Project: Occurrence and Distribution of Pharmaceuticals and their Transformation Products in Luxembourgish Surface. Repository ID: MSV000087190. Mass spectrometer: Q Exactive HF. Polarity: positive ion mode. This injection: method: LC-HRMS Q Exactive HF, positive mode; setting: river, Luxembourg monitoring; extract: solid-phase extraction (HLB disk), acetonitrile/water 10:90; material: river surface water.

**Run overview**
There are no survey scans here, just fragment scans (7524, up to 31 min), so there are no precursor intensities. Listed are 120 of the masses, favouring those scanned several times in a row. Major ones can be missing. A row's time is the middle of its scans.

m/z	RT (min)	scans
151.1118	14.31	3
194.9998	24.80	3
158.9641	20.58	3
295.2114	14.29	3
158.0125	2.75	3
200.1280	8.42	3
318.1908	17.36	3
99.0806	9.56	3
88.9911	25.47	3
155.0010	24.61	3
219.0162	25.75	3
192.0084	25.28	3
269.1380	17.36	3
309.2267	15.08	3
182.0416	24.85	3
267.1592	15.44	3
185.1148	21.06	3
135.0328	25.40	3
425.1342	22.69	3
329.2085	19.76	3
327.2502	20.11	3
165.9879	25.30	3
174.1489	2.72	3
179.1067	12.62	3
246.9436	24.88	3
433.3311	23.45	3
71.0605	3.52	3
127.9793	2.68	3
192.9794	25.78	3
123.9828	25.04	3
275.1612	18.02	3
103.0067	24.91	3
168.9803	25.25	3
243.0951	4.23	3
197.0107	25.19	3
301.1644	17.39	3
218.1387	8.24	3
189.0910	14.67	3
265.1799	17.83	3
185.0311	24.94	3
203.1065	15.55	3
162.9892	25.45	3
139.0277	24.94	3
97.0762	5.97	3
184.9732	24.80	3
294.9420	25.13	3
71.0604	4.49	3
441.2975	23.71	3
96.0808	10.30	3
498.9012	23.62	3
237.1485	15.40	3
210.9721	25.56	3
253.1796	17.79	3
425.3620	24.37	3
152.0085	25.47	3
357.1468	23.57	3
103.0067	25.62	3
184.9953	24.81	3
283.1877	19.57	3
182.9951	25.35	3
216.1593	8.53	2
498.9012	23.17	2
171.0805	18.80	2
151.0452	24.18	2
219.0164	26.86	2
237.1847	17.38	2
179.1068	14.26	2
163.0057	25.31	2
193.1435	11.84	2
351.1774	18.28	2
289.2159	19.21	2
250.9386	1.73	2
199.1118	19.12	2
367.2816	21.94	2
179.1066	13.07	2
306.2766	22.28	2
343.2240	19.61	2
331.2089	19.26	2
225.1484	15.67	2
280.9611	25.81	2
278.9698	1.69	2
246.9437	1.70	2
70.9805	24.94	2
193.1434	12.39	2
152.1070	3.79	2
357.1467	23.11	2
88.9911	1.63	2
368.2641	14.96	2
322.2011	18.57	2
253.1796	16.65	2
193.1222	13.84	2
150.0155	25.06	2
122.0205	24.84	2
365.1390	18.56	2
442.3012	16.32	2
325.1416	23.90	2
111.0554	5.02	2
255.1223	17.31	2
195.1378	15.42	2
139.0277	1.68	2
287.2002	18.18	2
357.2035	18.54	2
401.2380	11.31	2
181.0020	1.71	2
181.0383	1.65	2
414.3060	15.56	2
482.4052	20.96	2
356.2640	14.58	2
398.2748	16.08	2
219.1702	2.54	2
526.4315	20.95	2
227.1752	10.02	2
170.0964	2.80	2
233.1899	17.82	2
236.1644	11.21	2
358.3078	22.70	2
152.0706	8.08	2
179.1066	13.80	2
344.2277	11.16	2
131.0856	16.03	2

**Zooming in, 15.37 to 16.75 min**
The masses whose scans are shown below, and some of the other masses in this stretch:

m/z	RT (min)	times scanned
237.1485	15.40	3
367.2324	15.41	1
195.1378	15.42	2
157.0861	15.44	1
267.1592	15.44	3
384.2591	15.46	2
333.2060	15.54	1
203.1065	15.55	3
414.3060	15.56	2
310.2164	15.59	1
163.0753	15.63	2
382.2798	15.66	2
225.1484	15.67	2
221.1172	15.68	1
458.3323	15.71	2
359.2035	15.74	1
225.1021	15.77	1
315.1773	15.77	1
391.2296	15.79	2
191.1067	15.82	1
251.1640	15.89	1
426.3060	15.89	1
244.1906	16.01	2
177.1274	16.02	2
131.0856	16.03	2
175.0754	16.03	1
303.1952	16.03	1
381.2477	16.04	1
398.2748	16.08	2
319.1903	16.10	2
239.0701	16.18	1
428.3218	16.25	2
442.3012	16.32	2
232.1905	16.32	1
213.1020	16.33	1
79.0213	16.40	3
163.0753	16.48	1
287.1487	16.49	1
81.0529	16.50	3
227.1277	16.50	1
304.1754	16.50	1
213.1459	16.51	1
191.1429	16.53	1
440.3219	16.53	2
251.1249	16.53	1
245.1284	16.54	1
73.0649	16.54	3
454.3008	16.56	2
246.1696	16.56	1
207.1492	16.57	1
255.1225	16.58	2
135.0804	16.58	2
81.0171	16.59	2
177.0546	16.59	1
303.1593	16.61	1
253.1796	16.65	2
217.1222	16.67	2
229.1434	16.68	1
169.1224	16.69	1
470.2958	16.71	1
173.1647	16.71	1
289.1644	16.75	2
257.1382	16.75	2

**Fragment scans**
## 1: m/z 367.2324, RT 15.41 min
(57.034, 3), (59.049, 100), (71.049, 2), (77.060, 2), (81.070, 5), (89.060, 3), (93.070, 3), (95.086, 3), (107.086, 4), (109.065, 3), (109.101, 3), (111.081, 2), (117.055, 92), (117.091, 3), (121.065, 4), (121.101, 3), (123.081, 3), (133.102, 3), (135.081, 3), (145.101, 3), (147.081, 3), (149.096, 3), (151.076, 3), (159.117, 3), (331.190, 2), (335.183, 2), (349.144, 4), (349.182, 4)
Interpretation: Ion formula probably C17H35O8+. Confidence 0.51.
Peaks: 59.049: C3H7O+ | 81.070: C6H9+ | 117.055: C5H9O3+

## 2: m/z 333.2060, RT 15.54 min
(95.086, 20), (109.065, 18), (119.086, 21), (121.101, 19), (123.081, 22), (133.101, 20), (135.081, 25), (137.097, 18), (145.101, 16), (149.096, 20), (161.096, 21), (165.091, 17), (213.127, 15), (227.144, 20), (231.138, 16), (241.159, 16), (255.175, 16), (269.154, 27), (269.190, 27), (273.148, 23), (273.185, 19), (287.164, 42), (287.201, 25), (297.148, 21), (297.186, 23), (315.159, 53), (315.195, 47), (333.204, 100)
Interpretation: Composition C20H29O4+; not identified further. Confidence 1.00.
Peaks: 95.086: C7H11+ | 109.065: C7H9O+ | 119.086: C9H11+ | 121.101: C9H13+ | 123.081: C8H11O+ | 133.101: C10H13+ | 135.081: C9H11O+ (loss of C11H18O3) | 137.097: C9H13O+ (loss of C11H16O3) | 145.101: C11H13+ (loss of C9H16O4) | 149.096: C10H13O+ (loss of C10H16O3) | 161.096: C11H13O+ (loss of C9H16O3) | 165.091: C10H13O2+ (loss of C10H16O2) | 213.127: C15H17O+ (loss of C5H12O3) | 227.144: C16H19O+ (loss of C4H10O3) | 231.138: C15H19O2+ (loss of C5H10O2) | 241.159: C17H21O+ (loss of C3H8O3) | 255.175: C18H23O+ (loss of C2H6O3) | 269.154: C18H21O2+ | 269.190: C19H25O+ (loss of CH2O2 + H2O) | 273.148: C17H21O3+ (loss of C3H8O) | 273.185: C18H25O2+ (loss of C2H4O2) | 287.164: C18H23O3+ (loss of C2H6O) | 287.201: C19H27O2+ (loss of CH2O2) | 297.186: C20H25O2+ (loss of 2 H2O) | 315.195: C20H27O3+ (loss of H2O) | 333.204: C20H29O4+ precursor

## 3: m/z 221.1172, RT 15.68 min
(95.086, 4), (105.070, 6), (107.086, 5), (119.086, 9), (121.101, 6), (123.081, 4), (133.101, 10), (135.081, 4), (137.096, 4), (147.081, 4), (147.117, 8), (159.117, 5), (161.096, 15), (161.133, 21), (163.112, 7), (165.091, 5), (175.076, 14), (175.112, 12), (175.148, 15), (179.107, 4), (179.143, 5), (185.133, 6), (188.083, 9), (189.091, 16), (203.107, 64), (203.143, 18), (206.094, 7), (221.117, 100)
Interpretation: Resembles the [M+H]+ spectrum of Terrecyclic Acid (C=C1C(=O)CC2C3CCC(C(=O)O)C12CC3(C)C, m/z 249.1485); the precursor differs by -C2H4. Ion C13H17O3+, neutral C13H16O3. Treat the relationship as a lead only.
Peaks: 95.086: C7H11+ (loss of C6H6O3) | 105.070: C8H9+ (loss of C5H8O3) | 107.086: C8H11+ (loss of C5H6O3) | 119.086: C9H11+ (loss of C4H6O3) | 121.101: C9H13+ (loss of C4H4O3) | 123.081: C8H11O+ (loss of C5H6O2) | 133.101: C10H13+ (loss of C3H4O3) | 147.081: C10H11O+ (loss of C3H6O2) | 147.117: C11H15+ (loss of C2H2O3) | 159.117: C12H15+ (loss of CH2O3) | 161.096: C11H13O+ (loss of C2H4O2) | 165.091: C10H13O2+ (loss of C3H4O) | 175.076: C11H11O2+ (loss of C2H6O) | 175.112: C12H15O+ (loss of CH2O2) | 179.107: C11H15O2+ (loss of C2H2O) | 203.107: C13H15O2+ (loss of H2O) | 221.117: C13H17O3+ precursor

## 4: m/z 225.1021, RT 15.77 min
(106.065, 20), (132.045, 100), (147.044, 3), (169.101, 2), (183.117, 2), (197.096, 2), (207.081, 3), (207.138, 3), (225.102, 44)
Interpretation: Composition C14H13N2O+; not identified further. Confidence 1.00.
Peaks: 106.065: C7H8N+ (loss of C7H5NO) | 132.045: C8H6NO+ (loss of C6H7N) | 225.102: C14H13N2O+ precursor

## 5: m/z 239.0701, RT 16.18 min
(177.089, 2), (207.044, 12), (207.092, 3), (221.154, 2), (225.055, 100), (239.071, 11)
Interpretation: Composition C15H11O3+; not identified further. Confidence 0.97.
Peaks: 225.055: C14H9O3+ (loss of CH2) | 239.071: C15H11O3+ precursor

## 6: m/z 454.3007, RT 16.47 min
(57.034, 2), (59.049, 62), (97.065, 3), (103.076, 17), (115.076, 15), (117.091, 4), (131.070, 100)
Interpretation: Ion formula probably C21H44NO9+. Confidence 0.64.
Peaks: 59.049: C3H7O+ | 103.076: C5H11O2+ | 115.076: C6H11O2+ | 117.091: C6H13O2+ | 131.070: C6H11O3+

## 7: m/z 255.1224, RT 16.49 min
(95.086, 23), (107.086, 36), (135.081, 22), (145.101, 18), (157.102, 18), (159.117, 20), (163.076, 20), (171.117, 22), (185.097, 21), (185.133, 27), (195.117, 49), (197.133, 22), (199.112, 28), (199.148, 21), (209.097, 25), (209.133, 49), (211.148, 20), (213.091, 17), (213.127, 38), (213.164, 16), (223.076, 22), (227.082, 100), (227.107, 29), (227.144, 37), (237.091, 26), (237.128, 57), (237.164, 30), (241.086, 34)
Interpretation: Ion formula probably C13H19O5+. This scan alone may not settle the call.

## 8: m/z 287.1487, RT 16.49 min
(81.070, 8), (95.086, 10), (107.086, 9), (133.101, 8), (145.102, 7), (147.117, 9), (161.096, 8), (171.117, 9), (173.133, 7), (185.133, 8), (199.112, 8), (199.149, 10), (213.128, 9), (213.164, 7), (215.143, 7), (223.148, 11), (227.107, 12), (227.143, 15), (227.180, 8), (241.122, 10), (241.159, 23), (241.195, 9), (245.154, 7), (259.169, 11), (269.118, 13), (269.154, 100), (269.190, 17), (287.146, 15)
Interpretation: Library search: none. Formula: undetermined. Low-mass fragments fit 173.133 C13H17+, 171.117 C13H15+, 147.117 C11H15+, 145.102 C11H13+, 133.101 C10H13+, 107.086 C8H11+, 95.086 C7H11+, 81.070 C6H9+.

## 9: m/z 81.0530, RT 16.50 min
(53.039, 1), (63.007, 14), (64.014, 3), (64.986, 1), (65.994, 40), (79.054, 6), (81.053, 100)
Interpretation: Ion formula probably C5H6N+. What was isolated is the M+1 isotope of that ion.

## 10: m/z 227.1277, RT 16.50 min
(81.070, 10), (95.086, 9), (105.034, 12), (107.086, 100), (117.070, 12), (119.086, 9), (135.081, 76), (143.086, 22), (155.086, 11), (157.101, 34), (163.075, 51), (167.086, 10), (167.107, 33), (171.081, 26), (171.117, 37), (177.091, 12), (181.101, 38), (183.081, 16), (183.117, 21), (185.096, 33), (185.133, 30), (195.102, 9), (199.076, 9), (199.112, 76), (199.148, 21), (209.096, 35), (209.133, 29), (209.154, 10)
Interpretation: C12H19O4+; most likely C12H18O4 as [M+H]+. No structure assigned.

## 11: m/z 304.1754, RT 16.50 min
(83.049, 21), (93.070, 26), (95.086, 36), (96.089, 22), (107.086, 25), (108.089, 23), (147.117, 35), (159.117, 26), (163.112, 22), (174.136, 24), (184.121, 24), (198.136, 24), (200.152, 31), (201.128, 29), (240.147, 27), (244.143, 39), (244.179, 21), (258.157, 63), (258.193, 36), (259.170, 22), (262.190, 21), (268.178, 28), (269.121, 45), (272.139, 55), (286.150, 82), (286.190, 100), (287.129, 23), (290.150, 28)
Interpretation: Ion formula probably C14H26NO6+. This scan alone may not settle the call.

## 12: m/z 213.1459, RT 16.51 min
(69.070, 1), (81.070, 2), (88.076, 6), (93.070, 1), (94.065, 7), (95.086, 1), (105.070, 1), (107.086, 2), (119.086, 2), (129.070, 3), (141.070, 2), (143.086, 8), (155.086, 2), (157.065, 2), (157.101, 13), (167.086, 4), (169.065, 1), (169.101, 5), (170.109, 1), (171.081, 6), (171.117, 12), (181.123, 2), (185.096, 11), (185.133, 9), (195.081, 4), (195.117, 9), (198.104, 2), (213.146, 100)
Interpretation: Ion formula probably C10H22NaO3+. Another ion of the same compound would help confirm this.

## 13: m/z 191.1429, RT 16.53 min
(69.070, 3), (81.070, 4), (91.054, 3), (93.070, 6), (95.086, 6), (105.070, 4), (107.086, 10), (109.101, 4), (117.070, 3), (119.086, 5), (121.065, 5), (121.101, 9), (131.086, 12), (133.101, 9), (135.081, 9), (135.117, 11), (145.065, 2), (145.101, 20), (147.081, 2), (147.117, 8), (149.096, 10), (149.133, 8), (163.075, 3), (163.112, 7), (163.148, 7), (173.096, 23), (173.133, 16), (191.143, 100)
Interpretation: Composition C13H19O+; not identified further. Confidence 1.00.
Peaks: 69.070: C5H9+ (loss of C8H10O) | 81.070: C6H9+ (loss of C7H10O) | 91.054: C7H7+ (loss of C6H12O) | 93.070: C7H9+ (loss of C6H10O) | 95.086: C7H11+ (loss of C6H8O) | 105.070: C8H9+ (loss of C5H10O) | 107.086: C8H11+ (loss of C5H8O) | 109.101: C8H13+ (loss of C5H6O) | 117.070: C9H9+ (loss of C4H10O) | 119.086: C9H11+ (loss of C4H8O) | 121.065: C8H9O+ (loss of C5H10) | 121.101: C9H13+ (loss of C4H6O) | 131.086: C10H11+ (loss of C3H8O) | 133.101: C10H13+ (loss of C3H6O) | 135.081: C9H11O+ (loss of C4H8) | 135.117: C10H15+ (loss of C3H4O) | 145.101: C11H13+ (loss of C2H6O) | 147.081: C10H11O+ (loss of C3H8) | 147.117: C11H15+ (loss of C2H4O) | 149.096: C10H13O+ (loss of C3H6) | 149.133: C11H17+ (loss of C2H2O) | 163.112: C11H15O+ (loss of C2H4) | 163.148: C12H19+ (loss of CO) | 173.133: C13H17+ (loss of H2O) | 191.143: C13H19O+ precursor

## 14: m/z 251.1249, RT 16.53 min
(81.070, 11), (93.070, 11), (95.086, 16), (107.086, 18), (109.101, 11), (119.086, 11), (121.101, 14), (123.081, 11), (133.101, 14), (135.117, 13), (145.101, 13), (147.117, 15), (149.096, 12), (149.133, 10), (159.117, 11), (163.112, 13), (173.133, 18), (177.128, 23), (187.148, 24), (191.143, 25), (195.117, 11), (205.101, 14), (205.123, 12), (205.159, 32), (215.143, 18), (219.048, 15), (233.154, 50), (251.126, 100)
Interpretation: Composition C12H20NaO4+; not identified further. Another ion of the same compound would help confirm this. Confidence 0.90.
Peaks: 81.070: C6H9+ (loss of C6H11NaO4) | 93.070: C7H9+ (loss of C5H11NaO4) | 95.086: C7H11+ (loss of C5H9NaO4) | 107.086: C8H11+ (loss of C4H9NaO4) | 109.101: C8H13+ (loss of C4H7NaO4) | 119.086: C9H11+ | 121.101: C9H13+ (loss of C3H7NaO4) | 123.081: C8H11O+ (loss of C4H9NaO3) | 133.101: C10H13+ | 135.117: C10H15+ (loss of C2H5NaO4) | 145.101: C11H13+ | 147.117: C11H15+ | 149.096: C10H13O+ | 149.133: C11H17+ (loss of CH3NaO4) | 159.117: C12H15+ | 163.112: C11H15O+ | 177.128: C12H17O+ | 251.126: C12H20NaO4+ precursor

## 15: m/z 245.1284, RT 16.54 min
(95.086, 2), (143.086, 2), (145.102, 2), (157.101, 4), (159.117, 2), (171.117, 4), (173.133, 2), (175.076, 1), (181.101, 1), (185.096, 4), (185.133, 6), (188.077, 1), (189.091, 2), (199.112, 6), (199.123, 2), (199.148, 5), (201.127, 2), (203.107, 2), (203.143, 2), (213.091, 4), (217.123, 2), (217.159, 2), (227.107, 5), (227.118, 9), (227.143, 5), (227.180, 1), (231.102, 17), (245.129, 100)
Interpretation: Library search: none. Formula: undetermined. Precursor loses H2O to 227.118, CH2O2 to 199.123. Low-mass fragments fit 173.133 C13H17+, 171.117 C13H15+, 159.117 C12H15+, 157.101 C12H13+, 145.102 C11H13+, 143.086 C11H11+, 95.086 C7H11+.

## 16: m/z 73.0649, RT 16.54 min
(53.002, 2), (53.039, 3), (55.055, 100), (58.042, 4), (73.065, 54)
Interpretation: C4H9O+; most likely C4H8O as [M+H]+. No structure assigned. Confidence 0.95.
Ranked candidates for C4H8O [M+H]+: 0.47 Butanone, CCC(C)=O | 0.11 2-methylpropanal, CC(C)C=O | 0.42 none of these
Peaks: 55.055: C4H7+ (loss of H2O) | 73.065: C4H9O+ precursor

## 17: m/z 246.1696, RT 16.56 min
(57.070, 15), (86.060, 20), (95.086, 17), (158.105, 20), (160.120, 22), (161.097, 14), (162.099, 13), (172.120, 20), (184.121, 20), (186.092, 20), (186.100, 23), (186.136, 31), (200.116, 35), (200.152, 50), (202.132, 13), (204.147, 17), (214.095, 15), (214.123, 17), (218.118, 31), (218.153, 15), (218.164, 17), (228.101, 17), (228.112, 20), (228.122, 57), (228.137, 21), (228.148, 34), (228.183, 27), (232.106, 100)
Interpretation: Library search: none. Formula: undetermined. Low-mass fragments fit 95.086 C7H11+, 86.060 C4H8NO+, 57.070 C4H9+.

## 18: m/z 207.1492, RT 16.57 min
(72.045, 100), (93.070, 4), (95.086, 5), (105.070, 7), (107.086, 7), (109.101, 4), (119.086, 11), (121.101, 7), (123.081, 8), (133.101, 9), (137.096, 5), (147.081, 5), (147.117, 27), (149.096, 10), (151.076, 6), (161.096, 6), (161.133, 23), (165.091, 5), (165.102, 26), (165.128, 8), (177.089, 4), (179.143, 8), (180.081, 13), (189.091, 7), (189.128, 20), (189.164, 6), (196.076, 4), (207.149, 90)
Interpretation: Tentatively Isoproturon, CC(C)c1ccc(NC(=O)N(C)C)cc1 (C12H18N2O, [M+H]+). Confidence 0.65.
Ranked candidates for C12H18N2O [M+H]+: 0.65 Isoproturon, CC(C)c1ccc(NC(=O)N(C)C)cc1 | 0.35 none of these
Peaks: 72.045: C3H6NO+ (loss of C9H13N) | 93.070: C7H9+ (loss of C5H10N2O) | 95.086: C7H11+ (loss of C5H8N2O) | 105.070: C8H9+ (loss of C4H10N2O) | 107.086: C8H11+ (loss of C4H8N2O) | 109.101: C8H13+ (loss of C4H6N2O) | 119.086: C9H11+ (loss of C3H8N2O) | 121.101: C9H13+ (loss of C3H6N2O) | 123.081: C8H11O+ (loss of C4H8N2) | 133.101: C10H13+ (loss of C2H6N2O) | 137.096: C9H13O+ (loss of C3H6N2) | 147.081: C10H11O+ (loss of C2H8N2) | 147.117: C11H15+ (loss of CH4N2O) | 149.096: C10H13O+ (loss of C2H6N2) | 161.096: C11H13O+ (loss of CH6N2) | 165.102: C9H13N2O+ (loss of C3H6) | 165.128: C11H17O+ (loss of CH2N2) | 207.149: C12H19N2O+ precursor

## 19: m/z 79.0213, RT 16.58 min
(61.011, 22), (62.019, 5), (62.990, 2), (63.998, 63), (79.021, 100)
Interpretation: C2H6OS, seen as [M+H]+; assigned to Dimethyl sulfoxide, C[S+](C)[O-]. Confidence 0.90.
Ranked candidates for C2H6OS [M+H]+: 0.90 Dimethyl sulfoxide, C[S+](C)[O-] | 0.10 none of these
Peaks: 61.011: C2H5S+ (loss of H2O) | 79.021: C2H7OS+ precursor

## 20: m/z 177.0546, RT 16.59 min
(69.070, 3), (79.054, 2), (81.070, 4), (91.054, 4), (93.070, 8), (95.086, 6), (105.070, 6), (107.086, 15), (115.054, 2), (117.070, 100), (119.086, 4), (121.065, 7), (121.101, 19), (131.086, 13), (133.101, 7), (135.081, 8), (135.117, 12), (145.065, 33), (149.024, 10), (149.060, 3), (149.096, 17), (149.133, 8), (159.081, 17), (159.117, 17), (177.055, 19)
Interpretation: Ion formula probably C10H9O3+.

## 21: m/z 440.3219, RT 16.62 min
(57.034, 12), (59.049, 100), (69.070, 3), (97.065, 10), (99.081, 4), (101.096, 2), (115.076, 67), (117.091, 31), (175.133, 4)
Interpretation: C21H46NO8+; most likely C21H42O8 as [M+NH4]+. No structure assigned. Confidence 1.00.
Ranked candidates for C21H42O8 [M+NH4]+: 0.10 CC(O)COC(C)COC(C)COC(C)COC(C)COC(C)COCC1CO1 (in silico) | 0.03 CC(=O)COC(C)COC(C)COC(C)COC(C)COC(C)COC(C)CO (in silico) | 0.87 none of these
Peaks: 57.034: C3H5O+ | 59.049: C3H7O+ | 97.065: C6H9O+ | 115.076: C6H11O2+ | 117.091: C6H13O2+ | 175.133: C9H19O3+

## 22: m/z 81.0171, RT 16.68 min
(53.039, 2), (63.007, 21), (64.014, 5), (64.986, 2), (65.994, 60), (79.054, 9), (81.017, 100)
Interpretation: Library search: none. Formula: undetermined. Precursor loses H2O to 63.007.

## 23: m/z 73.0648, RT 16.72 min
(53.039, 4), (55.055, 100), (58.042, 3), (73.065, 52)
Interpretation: C4H9O+; most likely C4H8O as [M+H]+. No structure assigned. Confidence 0.95.
Ranked candidates for C4H8O [M+H]+: 0.47 Butanone, CCC(C)=O | 0.11 2-methylpropanal, CC(C)C=O | 0.42 none of these
Peaks: 55.055: C4H7+ (loss of H2O) | 73.065: C4H9O+ precursor

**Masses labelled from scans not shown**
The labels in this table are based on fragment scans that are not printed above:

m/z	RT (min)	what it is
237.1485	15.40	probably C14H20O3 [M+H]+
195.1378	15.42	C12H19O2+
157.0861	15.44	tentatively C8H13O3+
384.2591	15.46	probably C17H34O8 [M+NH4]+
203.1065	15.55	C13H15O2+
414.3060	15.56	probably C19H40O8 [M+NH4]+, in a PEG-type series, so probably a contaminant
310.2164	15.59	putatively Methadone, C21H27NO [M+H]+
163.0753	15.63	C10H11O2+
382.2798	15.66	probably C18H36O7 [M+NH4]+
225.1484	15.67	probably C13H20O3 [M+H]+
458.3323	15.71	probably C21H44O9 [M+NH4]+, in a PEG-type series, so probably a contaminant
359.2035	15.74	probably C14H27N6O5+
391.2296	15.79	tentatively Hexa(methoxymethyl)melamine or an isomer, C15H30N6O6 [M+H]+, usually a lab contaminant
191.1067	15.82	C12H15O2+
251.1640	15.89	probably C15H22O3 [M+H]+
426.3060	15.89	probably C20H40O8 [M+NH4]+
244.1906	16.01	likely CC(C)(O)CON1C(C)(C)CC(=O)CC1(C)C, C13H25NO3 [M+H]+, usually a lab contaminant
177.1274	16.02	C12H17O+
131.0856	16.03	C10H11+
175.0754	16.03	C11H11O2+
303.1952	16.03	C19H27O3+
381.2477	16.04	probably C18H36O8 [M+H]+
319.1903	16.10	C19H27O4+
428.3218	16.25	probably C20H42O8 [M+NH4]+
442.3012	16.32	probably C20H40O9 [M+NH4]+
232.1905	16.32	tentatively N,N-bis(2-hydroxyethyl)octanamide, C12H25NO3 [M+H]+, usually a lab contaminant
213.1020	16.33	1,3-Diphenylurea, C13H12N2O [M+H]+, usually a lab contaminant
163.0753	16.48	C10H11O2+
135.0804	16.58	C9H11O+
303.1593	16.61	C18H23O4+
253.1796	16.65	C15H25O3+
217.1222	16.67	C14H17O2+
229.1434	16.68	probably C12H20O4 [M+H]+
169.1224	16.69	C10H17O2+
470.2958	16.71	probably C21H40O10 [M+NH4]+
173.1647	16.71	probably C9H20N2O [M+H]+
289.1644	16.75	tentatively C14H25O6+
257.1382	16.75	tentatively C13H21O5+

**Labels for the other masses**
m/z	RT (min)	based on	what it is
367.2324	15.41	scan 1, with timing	probably [M+H]+ of the molecule that gives 384.2591 (C17H34O8)
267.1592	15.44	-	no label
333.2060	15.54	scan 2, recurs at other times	C20H29O4+ (perhaps background, or a peak's tail)
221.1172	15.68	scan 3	probably C13H16O3 [M+H]+
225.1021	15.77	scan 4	C14H13N2O+
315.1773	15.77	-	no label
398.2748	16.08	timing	probably [M+NH4]+ of the molecule that gives 381.2477 (C18H36O8)
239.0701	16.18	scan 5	C15H11O3+
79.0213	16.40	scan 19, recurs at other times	Dimethyl sulfoxide, C2H6OS [M+H]+, usually a lab contaminant (perhaps background, or a peak's tail)
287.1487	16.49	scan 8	no label
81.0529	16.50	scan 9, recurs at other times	perhaps an isotope peak of C5H6N+ (perhaps background, or a peak's tail)
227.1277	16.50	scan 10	probably C12H18O4 [M+H]+
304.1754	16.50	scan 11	tentatively C14H26NO6+
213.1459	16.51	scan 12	tentatively C10H22NaO3+
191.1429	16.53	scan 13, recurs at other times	C13H19O+ (perhaps background, or a peak's tail)
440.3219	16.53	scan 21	probably C21H42O8 [M+NH4]+
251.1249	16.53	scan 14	probably C12H20NaO4+
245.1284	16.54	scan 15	no label
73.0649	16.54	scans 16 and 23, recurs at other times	probably C4H8O [M+H]+ (perhaps background, or a peak's tail)
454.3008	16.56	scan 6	tentatively C21H44NO9+
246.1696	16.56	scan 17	no label
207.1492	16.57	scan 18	tentatively Isoproturon, C12H18N2O [M+H]+
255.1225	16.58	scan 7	tentatively C13H19O5+
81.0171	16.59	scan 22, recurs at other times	no label (perhaps background, or a peak's tail)
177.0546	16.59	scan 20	tentatively C10H9O3+

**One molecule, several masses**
- At 15.46 min, 2 masses probably come from one molecule, C17H34O8: 384.2591 [M+NH4]+ and 367.2324 [M+H]+.
- At 16.04 min, 2 masses probably come from one molecule, C18H36O8: 381.2477 [M+H]+ and 398.2748 [M+NH4]+.